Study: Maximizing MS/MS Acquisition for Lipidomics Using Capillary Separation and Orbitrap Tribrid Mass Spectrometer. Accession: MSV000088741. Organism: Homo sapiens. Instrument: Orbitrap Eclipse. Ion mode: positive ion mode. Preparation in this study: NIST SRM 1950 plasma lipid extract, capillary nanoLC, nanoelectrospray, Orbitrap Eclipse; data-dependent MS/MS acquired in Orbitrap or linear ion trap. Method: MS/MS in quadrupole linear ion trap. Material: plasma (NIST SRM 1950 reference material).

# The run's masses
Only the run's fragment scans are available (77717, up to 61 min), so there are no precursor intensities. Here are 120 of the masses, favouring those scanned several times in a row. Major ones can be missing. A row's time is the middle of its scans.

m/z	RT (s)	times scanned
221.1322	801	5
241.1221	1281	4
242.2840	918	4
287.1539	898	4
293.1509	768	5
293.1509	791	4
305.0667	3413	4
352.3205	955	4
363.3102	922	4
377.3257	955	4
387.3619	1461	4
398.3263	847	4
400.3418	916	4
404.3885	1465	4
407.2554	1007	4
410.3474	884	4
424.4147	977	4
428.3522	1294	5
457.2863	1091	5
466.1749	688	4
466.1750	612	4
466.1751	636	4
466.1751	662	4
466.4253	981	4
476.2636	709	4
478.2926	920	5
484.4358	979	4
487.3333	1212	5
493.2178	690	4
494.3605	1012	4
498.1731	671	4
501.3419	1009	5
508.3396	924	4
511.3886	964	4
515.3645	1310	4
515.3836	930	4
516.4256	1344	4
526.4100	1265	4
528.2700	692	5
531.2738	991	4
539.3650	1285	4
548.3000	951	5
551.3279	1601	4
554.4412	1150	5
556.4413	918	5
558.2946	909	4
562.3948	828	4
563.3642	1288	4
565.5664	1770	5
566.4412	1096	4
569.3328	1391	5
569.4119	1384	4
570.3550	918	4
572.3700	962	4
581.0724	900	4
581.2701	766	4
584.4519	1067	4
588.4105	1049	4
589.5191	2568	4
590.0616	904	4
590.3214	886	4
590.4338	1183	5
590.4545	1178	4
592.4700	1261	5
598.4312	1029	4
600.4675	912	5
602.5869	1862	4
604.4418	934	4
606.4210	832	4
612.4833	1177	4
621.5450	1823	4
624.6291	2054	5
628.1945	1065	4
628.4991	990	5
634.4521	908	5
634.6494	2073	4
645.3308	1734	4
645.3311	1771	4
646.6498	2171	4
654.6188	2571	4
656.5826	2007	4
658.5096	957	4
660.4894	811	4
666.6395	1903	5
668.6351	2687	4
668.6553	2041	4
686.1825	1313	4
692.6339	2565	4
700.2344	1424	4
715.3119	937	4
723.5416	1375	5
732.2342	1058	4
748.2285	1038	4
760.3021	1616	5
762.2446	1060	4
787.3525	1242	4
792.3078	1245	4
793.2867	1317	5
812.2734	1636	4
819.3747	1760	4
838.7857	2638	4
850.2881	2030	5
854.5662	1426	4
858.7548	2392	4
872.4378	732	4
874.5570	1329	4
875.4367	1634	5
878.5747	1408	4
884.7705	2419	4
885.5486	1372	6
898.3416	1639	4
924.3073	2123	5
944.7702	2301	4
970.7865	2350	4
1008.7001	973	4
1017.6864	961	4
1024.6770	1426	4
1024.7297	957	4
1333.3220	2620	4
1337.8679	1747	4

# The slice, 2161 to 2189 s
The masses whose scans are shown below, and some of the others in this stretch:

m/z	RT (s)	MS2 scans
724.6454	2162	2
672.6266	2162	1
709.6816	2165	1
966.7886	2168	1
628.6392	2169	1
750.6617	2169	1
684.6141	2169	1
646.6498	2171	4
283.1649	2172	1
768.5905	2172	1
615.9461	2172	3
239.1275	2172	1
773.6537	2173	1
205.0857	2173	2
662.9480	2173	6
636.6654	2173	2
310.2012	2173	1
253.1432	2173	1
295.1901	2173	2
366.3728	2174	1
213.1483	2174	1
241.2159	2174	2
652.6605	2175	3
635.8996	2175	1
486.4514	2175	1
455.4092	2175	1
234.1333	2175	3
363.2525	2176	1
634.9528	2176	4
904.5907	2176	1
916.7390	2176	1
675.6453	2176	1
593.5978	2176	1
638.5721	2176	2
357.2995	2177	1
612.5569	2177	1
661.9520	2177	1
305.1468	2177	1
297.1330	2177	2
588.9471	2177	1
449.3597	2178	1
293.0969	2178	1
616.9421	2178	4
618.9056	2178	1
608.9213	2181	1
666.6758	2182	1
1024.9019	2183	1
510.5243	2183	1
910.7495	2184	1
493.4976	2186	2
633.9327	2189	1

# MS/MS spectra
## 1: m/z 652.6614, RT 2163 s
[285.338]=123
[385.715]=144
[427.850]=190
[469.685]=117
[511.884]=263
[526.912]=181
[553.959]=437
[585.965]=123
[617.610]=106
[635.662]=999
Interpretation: Ion formula probably C42H86NO3+. A better scan would help confirm this. Much of the strong signal is not assigned to this ion.

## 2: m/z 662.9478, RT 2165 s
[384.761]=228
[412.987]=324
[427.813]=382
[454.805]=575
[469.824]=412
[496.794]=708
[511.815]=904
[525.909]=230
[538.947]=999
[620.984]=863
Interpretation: Likely inorganic or metal-containing ion. (p = 0.65)

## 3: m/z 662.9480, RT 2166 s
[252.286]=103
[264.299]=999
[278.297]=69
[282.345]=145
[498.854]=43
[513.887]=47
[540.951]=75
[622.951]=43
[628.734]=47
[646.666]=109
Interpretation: Likely inorganic or metal-containing ion. A better scan would help confirm this. (p = 0.78)

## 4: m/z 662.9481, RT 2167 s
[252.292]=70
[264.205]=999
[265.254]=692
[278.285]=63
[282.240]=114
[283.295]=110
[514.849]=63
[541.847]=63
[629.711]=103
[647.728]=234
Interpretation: Likely inorganic or metal-containing ion. A better scan would help confirm this. (p = 0.77)

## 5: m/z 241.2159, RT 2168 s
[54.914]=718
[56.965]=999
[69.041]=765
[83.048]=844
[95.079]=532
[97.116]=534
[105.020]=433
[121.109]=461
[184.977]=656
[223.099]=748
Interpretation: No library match. No formula scored well.

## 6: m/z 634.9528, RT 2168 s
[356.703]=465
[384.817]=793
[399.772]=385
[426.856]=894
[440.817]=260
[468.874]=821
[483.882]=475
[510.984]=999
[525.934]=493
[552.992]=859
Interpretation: Likely inorganic or metal-containing ion. (p = 0.65)

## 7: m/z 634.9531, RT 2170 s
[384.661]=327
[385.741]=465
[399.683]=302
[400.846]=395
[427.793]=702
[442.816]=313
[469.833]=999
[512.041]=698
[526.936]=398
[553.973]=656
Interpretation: Likely inorganic or metal-containing ion. (p = 0.65)

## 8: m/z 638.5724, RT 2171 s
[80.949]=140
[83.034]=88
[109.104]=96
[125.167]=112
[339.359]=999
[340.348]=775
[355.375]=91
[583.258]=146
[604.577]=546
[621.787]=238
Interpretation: Ion formula probably C39H76NO5+. Much of the strong signal is not assigned to this ion.

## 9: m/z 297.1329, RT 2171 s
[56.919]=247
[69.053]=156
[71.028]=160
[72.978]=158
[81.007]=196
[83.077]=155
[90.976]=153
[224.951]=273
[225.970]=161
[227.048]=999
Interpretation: Ion formula probably C15H21O6+. This spectrum alone may not be enough to confirm it. Much of the strong signal is not assigned to this ion.

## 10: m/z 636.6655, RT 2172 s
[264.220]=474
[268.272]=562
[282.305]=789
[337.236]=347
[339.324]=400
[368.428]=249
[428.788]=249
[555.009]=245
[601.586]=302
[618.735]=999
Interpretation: Ion formula probably C42H86NO2+. Much of the strong signal is not assigned to this ion.

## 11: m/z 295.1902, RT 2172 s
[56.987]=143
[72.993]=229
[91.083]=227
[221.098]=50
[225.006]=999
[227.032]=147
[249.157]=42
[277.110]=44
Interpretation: Likely siloxane background ion. A better scan would help confirm this. (p = 0.93)

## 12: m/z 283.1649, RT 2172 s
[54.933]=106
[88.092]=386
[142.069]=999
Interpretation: Ion formula probably C14H23N2O4+. A better scan would help confirm this. Much of the strong signal is not assigned to this ion.

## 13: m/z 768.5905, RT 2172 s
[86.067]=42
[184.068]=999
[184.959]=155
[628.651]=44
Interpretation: Ion formula probably C44H83NO7P+. Much of the strong signal is not assigned to this ion.

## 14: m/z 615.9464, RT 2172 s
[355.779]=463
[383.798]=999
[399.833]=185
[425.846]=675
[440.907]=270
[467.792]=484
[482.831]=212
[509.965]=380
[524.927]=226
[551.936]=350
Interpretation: Likely inorganic or metal-containing ion. (p = 0.65)

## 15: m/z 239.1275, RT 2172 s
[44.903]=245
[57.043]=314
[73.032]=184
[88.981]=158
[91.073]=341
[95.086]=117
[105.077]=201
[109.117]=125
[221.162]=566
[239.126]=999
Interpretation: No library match. No formula scored well.

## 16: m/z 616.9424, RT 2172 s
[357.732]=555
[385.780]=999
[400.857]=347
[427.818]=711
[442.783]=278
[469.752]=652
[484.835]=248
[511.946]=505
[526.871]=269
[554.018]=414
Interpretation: Likely inorganic or metal-containing ion. (p = 0.65)

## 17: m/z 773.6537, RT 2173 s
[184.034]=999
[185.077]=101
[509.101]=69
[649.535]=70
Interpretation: Ion formula probably C44H90N2O6P+. Much of the strong signal is not assigned to this ion.

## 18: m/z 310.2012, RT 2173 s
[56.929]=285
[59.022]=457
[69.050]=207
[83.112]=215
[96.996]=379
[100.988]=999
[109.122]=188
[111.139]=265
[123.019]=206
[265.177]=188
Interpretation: Ion formula probably C17H28NO4+. Much of the strong signal is not assigned to this ion.

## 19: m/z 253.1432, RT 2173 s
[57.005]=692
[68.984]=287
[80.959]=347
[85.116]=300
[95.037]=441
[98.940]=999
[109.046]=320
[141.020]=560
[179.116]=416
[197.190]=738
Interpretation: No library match. No formula scored well.

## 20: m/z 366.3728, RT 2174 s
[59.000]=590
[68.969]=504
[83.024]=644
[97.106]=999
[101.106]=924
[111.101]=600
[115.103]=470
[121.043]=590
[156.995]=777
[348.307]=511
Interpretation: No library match. No formula scored well.

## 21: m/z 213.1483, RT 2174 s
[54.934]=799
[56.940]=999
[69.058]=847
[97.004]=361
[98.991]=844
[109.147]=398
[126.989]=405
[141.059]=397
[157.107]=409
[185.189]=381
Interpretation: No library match. No formula scored well.

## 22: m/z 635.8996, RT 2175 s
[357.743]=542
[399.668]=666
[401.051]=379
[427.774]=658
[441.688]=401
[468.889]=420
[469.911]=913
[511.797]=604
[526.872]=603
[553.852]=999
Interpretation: Likely inorganic or metal-containing ion. (p = 0.65)

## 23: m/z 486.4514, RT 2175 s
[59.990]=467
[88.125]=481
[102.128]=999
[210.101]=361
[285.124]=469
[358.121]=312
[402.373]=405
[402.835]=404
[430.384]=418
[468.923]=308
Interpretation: Ion formula probably C29H60NO4+. Much of the strong signal is not assigned to this ion.

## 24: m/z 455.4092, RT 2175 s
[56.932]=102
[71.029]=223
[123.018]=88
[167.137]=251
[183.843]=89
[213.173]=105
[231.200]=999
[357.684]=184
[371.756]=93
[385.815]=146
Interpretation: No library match. No formula scored well.

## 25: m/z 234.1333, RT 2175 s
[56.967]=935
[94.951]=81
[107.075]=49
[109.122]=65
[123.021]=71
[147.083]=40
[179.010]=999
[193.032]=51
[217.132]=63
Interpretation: Ion formula probably C10H20NO5+. A better scan would help confirm this. Much of the strong signal is not assigned to this ion.

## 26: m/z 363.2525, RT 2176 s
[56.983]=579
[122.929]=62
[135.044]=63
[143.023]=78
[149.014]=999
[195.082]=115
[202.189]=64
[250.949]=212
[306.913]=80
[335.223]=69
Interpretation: Ion formula probably C22H35O4+. Much of the strong signal is not assigned to this ion.

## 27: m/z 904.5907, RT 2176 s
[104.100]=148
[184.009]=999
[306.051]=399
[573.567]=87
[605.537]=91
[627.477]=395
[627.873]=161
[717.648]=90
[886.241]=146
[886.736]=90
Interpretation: Ion formula probably C47H87NO13P+. (p = 0.57).
Fragment ions: 184.009 = C3H6NO8+ | 306.051 = C14H13NO5P+

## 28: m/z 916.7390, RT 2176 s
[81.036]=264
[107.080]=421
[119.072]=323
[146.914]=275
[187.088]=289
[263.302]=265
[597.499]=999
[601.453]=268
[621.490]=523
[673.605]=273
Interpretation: Ion formula probably C59H98NO6+. Much of the strong signal is not assigned to this ion.

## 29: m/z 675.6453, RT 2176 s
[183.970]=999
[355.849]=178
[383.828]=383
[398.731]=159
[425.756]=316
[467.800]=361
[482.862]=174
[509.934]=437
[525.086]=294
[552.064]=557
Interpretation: Likely inorganic or metal-containing ion. (p = 0.65)

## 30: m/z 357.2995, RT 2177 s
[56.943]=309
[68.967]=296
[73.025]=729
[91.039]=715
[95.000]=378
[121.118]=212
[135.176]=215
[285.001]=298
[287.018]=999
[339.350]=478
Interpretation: Ion formula probably C21H41O4+. Much of the strong signal is not assigned to this ion.

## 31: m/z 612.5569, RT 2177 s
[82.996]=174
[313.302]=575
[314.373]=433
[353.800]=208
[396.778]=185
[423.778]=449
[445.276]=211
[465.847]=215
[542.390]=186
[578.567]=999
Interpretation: Ion formula probably C37H74NO5+. Much of the strong signal is not assigned to this ion.

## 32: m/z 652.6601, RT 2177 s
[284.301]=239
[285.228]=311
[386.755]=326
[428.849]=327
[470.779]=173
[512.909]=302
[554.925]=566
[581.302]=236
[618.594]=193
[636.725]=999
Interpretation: Ion formula probably C42H86NO3+. A better scan would help confirm this. Much of the strong signal is not assigned to this ion.

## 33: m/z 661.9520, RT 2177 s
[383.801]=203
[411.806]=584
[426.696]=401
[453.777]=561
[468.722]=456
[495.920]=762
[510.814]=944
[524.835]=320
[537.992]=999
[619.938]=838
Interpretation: Likely inorganic or metal-containing ion. (p = 0.65)

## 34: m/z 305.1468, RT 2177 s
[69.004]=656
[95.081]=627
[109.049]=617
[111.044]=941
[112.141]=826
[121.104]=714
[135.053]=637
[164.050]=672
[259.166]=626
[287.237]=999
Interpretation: Ion formula probably C14H22N2NaO4+. Another ion of the same compound would help confirm this.

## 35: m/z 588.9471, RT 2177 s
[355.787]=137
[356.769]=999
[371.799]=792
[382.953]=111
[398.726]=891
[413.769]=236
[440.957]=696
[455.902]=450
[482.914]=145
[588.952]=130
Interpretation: Likely inorganic or metal-containing ion. (p = 0.65)

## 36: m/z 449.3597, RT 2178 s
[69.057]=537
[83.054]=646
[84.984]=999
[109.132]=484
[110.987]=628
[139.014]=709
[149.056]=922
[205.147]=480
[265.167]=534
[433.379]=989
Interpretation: Ion formula probably C26H50NaO4+. Another ion of the same compound would help confirm this. Much of the strong signal is not assigned to this ion.

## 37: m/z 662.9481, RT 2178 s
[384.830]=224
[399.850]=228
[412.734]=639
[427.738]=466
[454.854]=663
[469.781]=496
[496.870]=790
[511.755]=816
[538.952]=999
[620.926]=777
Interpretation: Likely inorganic or metal-containing ion. (p = 0.65)

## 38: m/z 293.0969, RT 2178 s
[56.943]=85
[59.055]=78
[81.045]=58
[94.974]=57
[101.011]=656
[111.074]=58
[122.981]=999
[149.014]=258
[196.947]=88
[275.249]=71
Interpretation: The ion is C19H14FO2+. A better scan would help confirm this. Much of the strong signal is not assigned to this ion.

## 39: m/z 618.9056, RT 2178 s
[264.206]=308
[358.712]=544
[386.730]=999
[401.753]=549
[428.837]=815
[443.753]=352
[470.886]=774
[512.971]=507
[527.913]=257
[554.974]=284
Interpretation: Likely inorganic or metal-containing ion. (p = 0.65)

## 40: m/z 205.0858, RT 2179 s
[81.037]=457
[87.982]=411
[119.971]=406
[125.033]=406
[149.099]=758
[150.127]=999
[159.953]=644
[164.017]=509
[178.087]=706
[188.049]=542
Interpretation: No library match. No formula scored well.

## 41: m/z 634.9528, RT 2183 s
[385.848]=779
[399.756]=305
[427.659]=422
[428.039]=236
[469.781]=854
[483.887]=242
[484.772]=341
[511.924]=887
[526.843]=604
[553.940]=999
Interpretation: Likely inorganic or metal-containing ion. (p = 0.65)

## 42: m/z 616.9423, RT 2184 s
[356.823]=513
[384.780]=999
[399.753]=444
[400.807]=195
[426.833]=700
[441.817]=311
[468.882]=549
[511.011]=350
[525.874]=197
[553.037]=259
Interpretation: Likely inorganic or metal-containing ion. (p = 0.65)

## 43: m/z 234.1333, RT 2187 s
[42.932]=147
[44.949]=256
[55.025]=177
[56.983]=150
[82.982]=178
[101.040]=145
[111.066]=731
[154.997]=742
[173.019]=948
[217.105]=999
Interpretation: Ion formula probably C10H20NO5+. A better scan would help confirm this. Much of the strong signal is not assigned to this ion.

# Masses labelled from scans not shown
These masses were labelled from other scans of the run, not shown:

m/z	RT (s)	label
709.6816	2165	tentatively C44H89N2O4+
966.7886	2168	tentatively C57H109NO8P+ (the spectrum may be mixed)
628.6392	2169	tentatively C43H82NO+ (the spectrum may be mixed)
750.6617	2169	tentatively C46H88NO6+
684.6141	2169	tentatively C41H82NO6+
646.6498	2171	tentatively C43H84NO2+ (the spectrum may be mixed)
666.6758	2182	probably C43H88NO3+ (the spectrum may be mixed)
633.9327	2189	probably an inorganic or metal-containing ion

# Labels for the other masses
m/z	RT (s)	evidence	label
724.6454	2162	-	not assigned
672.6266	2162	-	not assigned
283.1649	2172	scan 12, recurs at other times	tentatively C14H23N2O4+ (the spectrum may be mixed) (perhaps background, or a peak's tail)
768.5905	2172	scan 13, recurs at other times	tentatively C44H83NO7P+ (the spectrum may be mixed) (perhaps background, or a peak's tail)
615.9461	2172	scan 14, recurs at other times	probably an inorganic or metal-containing ion (perhaps background, or a peak's tail)
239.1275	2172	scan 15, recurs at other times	not assigned (perhaps background, or a peak's tail)
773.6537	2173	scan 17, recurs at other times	tentatively C44H90N2O6P+ (the spectrum may be mixed) (perhaps background, or a peak's tail)
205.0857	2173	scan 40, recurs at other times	not assigned (perhaps background, or a peak's tail)
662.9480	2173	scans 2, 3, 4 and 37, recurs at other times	probably an inorganic or metal-containing ion (perhaps background, or a peak's tail)
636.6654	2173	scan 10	tentatively C42H86NO2+ (the spectrum may be mixed)
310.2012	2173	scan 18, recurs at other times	tentatively C17H28NO4+ (the spectrum may be mixed) (perhaps background, or a peak's tail)
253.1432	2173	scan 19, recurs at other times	not assigned (perhaps background, or a peak's tail)
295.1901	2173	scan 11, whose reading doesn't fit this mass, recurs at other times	not assigned (perhaps background, or a peak's tail)
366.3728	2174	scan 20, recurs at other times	not assigned (perhaps background, or a peak's tail)
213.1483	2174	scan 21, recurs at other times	not assigned (perhaps background, or a peak's tail)
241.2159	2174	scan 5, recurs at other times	not assigned (perhaps background, or a peak's tail)
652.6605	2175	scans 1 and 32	tentatively C42H86NO3+ (the spectrum may be mixed)
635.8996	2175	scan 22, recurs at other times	probably an inorganic or metal-containing ion (perhaps background, or a peak's tail)
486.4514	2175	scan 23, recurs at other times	tentatively C29H60NO4+ (the spectrum may be mixed) (perhaps background, or a peak's tail)
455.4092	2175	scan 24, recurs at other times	not assigned (perhaps background, or a peak's tail)
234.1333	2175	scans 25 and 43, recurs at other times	tentatively C10H20NO5+ (the spectrum may be mixed) (perhaps background, or a peak's tail)
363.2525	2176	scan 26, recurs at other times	tentatively C22H35O4+ (the spectrum may be mixed) (perhaps background, or a peak's tail)
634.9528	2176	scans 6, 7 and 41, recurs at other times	probably an inorganic or metal-containing ion (perhaps background, or a peak's tail)
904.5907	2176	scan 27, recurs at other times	tentatively C47H87NO13P+ (perhaps background, or a peak's tail)
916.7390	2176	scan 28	tentatively C59H98NO6+ (the spectrum may be mixed)
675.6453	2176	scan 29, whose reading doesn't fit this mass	not assigned
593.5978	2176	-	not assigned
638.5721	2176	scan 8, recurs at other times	tentatively C39H76NO5+ (the spectrum may be mixed) (perhaps background, or a peak's tail)
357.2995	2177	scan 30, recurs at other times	tentatively C21H41O4+ (the spectrum may be mixed) (perhaps background, or a peak's tail)
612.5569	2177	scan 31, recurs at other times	tentatively C37H74NO5+ (the spectrum may be mixed) (perhaps background, or a peak's tail)
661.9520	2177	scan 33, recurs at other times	probably an inorganic or metal-containing ion (perhaps background, or a peak's tail)
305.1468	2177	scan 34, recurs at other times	tentatively C14H22N2NaO4+ (perhaps background, or a peak's tail)
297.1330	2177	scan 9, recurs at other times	tentatively C15H21O6+ (the spectrum may be mixed) (perhaps background, or a peak's tail)
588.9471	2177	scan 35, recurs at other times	probably an inorganic or metal-containing ion (perhaps background, or a peak's tail)
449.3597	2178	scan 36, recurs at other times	tentatively C26H50NaO4+ (the spectrum may be mixed) (perhaps background, or a peak's tail)
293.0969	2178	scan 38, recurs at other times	probably C19H14FO2+ (the spectrum may be mixed) (perhaps background, or a peak's tail)
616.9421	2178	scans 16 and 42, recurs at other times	probably an inorganic or metal-containing ion (perhaps background, or a peak's tail)
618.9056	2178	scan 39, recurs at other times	probably an inorganic or metal-containing ion (perhaps background, or a peak's tail)
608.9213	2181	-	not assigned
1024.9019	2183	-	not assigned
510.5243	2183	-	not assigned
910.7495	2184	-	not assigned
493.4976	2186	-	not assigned